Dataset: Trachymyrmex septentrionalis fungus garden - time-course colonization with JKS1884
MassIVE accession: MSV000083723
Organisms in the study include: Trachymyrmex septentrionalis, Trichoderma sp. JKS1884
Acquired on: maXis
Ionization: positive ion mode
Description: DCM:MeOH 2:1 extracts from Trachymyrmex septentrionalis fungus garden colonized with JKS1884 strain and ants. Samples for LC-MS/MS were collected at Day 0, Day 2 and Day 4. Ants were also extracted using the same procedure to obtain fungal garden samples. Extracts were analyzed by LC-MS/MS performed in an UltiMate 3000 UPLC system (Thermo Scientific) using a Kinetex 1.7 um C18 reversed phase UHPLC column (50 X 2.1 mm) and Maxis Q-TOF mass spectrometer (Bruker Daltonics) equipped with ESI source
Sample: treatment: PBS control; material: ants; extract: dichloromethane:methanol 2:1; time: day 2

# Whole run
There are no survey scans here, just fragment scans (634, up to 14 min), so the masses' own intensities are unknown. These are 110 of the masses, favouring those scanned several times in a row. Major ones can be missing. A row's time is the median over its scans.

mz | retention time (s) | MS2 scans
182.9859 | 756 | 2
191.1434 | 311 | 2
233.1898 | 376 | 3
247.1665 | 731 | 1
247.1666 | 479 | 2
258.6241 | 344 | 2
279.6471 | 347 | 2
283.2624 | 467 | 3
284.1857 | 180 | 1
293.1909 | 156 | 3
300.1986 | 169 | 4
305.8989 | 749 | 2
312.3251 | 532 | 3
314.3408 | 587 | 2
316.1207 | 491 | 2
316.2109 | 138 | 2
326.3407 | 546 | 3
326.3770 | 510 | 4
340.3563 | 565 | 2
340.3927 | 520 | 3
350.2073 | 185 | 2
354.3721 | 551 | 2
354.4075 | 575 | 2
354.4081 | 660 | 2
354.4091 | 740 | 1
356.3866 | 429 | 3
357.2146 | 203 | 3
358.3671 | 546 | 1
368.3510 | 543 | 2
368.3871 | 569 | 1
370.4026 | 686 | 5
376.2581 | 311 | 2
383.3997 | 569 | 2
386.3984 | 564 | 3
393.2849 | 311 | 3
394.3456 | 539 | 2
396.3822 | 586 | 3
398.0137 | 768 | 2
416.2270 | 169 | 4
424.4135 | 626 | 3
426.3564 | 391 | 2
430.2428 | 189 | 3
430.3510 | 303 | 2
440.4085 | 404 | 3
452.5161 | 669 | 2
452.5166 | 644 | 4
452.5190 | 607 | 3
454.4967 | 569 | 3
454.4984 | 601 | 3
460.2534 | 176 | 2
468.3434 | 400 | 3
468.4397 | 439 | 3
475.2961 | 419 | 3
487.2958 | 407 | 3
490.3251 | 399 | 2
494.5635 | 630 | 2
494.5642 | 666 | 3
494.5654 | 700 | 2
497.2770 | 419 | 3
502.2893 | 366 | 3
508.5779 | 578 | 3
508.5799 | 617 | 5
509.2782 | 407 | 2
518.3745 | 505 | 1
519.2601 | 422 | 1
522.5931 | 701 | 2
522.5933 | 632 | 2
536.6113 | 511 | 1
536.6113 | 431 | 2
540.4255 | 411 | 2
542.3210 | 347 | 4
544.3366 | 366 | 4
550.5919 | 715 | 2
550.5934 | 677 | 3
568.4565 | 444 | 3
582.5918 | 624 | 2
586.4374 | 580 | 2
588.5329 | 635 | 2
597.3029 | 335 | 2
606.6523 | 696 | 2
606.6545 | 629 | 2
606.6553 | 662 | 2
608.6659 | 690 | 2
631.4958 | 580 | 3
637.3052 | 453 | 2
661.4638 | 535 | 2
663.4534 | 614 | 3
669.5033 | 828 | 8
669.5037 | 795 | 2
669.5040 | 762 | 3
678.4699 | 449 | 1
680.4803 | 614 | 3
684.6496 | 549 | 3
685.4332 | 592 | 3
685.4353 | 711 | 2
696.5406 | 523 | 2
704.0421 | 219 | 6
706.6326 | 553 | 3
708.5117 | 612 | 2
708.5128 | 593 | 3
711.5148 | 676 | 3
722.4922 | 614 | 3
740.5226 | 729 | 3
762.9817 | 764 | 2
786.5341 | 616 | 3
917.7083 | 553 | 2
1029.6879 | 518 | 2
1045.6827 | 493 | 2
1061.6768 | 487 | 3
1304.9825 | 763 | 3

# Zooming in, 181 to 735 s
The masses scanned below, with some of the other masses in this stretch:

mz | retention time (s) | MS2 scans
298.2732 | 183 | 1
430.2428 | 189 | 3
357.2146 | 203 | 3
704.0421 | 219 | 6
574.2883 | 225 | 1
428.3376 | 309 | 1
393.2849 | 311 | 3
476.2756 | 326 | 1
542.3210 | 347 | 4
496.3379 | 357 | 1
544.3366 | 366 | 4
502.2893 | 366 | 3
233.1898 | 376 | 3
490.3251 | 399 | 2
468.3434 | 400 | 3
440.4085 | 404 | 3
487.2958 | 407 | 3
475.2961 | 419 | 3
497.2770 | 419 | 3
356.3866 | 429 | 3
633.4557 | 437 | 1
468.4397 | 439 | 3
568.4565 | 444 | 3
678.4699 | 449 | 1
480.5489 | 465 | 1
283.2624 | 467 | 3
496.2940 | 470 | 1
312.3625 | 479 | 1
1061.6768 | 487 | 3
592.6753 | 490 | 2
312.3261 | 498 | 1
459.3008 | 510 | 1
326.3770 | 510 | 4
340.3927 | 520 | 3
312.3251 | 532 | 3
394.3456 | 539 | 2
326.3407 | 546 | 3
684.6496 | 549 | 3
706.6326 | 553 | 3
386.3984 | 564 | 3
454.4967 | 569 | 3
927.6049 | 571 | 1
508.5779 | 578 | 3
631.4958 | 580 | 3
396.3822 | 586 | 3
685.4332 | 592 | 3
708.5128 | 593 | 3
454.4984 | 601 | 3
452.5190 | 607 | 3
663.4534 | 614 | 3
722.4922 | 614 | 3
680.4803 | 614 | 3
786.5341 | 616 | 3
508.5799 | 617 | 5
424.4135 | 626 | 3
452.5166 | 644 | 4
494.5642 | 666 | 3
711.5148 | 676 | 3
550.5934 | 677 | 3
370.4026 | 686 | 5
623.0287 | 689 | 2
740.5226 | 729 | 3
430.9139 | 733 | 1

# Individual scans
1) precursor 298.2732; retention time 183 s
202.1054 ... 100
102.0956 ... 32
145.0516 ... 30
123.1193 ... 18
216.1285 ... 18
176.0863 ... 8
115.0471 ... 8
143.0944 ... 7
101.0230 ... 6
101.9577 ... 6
Ion formula probably C18H36NO2+. Much of the strong signal is not assigned to this ion.

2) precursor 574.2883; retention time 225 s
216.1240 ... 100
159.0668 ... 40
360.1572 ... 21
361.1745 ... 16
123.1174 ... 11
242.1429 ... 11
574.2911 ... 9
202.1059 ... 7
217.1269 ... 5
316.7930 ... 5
Ion formula probably C27H44NO12+. This scan alone may not settle the call. Confidence 0.72.

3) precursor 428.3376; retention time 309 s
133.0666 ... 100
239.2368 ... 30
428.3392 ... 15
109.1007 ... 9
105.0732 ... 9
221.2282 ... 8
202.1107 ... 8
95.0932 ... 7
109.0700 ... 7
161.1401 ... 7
Fragments with one fitting formula: 161.1401 C6H17N4O+. Formula: undetermined. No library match.

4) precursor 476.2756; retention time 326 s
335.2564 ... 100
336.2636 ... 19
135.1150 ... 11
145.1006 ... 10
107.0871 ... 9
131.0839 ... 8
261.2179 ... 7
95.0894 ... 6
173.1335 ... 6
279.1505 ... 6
Ion formula probably C23H43NO7P+. This scan alone may not settle the call.

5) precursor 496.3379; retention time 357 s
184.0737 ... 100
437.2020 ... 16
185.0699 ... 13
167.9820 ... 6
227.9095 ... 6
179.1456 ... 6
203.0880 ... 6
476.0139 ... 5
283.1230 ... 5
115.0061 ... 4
Ion formula probably C24H51NO7P+. Confidence 0.81.

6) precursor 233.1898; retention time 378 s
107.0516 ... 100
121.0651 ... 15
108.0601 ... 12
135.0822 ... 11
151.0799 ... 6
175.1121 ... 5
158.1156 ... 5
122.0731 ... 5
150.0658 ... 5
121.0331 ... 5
Ion formula probably C16H25O+. This scan alone may not settle the call. Much of the strong signal is not assigned to this ion.

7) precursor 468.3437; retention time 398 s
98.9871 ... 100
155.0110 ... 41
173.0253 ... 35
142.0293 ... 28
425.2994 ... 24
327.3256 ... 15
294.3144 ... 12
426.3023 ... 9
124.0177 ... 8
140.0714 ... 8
Precursor loses C2H8NO4P to 327.3256. Assigned product ions: 327.3256 C21H43O2+, 155.0110 C3H8O5P+. A weak lead: LPE O-18:0, C23H50NO6P, [M+H]+. Confidence 0.50.

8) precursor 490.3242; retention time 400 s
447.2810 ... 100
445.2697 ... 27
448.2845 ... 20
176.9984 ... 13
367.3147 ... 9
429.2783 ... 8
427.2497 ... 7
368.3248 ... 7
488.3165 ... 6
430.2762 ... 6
Comes out with scan 7, and the two masses fit one molecule, C23H50NO6P, as [M+H]+ there and [M+Na]+ here. So this ion is probably C23H50NNaO6P+.

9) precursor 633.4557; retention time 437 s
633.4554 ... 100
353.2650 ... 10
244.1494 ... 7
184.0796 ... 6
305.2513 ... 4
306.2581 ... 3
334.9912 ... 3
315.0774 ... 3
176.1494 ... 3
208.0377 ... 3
Ion formula probably C32H66NaO10+. This ion alone may not settle the call.

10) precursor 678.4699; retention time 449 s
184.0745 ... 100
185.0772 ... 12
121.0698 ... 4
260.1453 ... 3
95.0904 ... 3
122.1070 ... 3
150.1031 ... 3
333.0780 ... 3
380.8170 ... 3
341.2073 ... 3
Ion formula probably C35H69NO9P+. Confidence 0.81. Likely class: Glycerophospholipids.

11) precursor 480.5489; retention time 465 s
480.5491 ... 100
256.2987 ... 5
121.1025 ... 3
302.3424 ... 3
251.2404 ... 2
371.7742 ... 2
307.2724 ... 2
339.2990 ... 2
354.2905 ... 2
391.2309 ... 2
Ion formula probably C33H70N+.

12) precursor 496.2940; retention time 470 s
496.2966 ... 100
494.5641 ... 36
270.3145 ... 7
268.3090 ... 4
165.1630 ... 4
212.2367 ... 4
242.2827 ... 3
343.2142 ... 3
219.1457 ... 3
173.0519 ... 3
Ion formula probably C28H44NNaO3P+. This ion alone may not settle the call.

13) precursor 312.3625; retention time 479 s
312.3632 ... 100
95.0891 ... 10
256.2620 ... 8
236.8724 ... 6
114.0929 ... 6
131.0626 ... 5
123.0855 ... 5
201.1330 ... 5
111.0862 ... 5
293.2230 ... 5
Ion formula probably C21H46N+. This scan alone may not settle the call.

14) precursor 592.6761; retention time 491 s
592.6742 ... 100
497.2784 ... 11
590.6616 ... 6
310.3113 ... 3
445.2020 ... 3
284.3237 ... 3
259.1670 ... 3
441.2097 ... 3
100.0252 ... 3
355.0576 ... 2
The ion is C41H86N+. This scan alone may not settle the call.

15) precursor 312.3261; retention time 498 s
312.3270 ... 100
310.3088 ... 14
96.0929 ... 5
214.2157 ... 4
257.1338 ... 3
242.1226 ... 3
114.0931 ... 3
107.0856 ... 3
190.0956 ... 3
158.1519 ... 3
Ion formula probably C20H42NO+. This scan alone may not settle the call.

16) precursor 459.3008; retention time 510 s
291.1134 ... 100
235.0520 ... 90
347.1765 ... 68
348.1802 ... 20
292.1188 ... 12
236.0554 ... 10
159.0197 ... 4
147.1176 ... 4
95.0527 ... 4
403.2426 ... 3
Formula: undetermined. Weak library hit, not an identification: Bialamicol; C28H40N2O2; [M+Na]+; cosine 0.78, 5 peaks.

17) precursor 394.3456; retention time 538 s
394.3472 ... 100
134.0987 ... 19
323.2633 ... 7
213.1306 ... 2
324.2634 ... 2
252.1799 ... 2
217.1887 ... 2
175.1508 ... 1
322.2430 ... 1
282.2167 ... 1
Ion formula probably C28H44N+.

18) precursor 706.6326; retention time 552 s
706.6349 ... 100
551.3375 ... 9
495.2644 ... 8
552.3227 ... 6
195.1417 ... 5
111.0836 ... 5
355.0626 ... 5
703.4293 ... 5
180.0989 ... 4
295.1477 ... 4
The ion is C42H85NNaO5+. This ion alone may not settle the call.

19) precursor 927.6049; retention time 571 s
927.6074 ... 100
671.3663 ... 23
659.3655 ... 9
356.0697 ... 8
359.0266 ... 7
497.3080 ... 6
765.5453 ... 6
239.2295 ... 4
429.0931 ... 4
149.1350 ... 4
Formula: undetermined. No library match.

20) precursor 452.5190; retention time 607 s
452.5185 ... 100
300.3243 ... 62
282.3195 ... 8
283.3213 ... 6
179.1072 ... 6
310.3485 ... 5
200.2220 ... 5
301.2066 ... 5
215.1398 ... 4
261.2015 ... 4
Ion formula probably C31H66N+. This scan alone may not settle the call.

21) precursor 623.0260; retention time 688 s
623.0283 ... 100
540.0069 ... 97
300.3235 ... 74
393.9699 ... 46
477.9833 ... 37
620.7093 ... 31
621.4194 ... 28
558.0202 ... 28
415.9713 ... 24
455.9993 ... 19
Reads as inorganic or metal-containing ion. This scan alone may not settle the call. Confidence 0.77.

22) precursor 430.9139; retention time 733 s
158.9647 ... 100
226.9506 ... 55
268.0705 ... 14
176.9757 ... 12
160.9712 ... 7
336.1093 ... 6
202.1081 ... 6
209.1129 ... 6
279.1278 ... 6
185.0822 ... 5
Reads as salt cluster ion. This scan alone may not settle the call. Confidence 0.89.

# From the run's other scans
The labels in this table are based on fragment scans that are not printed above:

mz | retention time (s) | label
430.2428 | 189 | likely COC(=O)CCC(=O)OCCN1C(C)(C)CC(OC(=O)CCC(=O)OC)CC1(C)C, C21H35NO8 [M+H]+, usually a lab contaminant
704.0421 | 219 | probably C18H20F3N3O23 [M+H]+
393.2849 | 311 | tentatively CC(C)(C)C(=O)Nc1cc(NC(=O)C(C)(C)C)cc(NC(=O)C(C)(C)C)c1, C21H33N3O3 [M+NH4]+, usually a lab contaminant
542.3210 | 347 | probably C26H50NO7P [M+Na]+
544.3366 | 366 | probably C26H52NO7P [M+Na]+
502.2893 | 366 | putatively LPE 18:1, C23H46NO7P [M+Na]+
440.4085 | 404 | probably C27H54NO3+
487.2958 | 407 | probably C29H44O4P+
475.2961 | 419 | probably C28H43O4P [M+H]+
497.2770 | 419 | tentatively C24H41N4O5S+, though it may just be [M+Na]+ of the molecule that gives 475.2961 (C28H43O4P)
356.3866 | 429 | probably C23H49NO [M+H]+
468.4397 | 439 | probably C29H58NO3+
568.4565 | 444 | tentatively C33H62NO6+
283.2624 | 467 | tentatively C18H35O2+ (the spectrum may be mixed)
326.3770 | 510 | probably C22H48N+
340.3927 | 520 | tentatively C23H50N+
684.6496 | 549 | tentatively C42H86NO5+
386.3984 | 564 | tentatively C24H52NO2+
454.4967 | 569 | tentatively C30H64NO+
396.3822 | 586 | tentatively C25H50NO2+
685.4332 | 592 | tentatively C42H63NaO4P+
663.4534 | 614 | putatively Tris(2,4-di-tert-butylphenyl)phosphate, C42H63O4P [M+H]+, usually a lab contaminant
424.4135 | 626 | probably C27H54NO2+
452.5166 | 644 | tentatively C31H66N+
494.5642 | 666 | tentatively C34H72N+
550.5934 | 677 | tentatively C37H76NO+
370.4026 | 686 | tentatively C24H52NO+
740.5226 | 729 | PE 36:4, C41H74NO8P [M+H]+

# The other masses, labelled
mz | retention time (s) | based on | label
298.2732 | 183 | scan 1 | tentatively C18H36NO2+ (the spectrum may be mixed)
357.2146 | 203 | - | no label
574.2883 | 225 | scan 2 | tentatively C27H44NO12+
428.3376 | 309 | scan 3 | no label
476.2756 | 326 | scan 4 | tentatively C23H43NO7P+
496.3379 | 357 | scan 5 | tentatively C24H51NO7P+
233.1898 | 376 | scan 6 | tentatively C16H25O+ (the spectrum may be mixed)
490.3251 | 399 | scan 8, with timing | probably [M+Na]+ of the molecule that gives 468.3434 (tentatively LPE O-18:0)
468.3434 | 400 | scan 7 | tentatively LPE O-18:0, C23H50NO6P [M+H]+
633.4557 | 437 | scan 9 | tentatively C32H66NaO10+
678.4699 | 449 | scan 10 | tentatively C35H69NO9P+
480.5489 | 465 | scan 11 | tentatively C33H70N+
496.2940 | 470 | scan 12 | tentatively C28H44NNaO3P+
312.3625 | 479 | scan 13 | tentatively C21H46N+
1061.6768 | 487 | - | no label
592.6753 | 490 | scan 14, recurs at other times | probably C41H86N+ (perhaps background, or a peak's tail)
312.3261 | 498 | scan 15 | tentatively C20H42NO+
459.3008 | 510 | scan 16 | no label
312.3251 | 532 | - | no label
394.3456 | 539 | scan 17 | tentatively C28H44N+
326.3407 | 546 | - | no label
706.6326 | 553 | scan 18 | probably C42H85NNaO5+
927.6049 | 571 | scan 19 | no label
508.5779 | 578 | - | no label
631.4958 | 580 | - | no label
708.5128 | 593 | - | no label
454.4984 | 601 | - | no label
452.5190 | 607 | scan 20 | tentatively C31H66N+
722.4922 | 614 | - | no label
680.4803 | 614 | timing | probably [M+NH4]+ of the molecule that gives 663.4534 (putatively Tris(2,4-di-tert-butylphenyl)phosphate), usually a lab contaminant
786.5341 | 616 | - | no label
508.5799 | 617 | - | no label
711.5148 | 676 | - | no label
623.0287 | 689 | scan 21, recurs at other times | probably an inorganic or metal-containing ion (perhaps background, or a peak's tail)
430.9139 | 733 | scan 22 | probably a salt cluster ion

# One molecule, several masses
- At 400 s, 2 masses probably come from one molecule, tentatively LPE O-18:0 (C23H50NO6P): 468.3434 [M+H]+ and 490.3251 [M+Na]+.
- At 614 s, 2 masses probably come from one molecule, putatively Tris(2,4-di-tert-butylphenyl)phosphate (C42H63O4P), usually a lab contaminant: 663.4534 [M+H]+ and 680.4803 [M+NH4]+.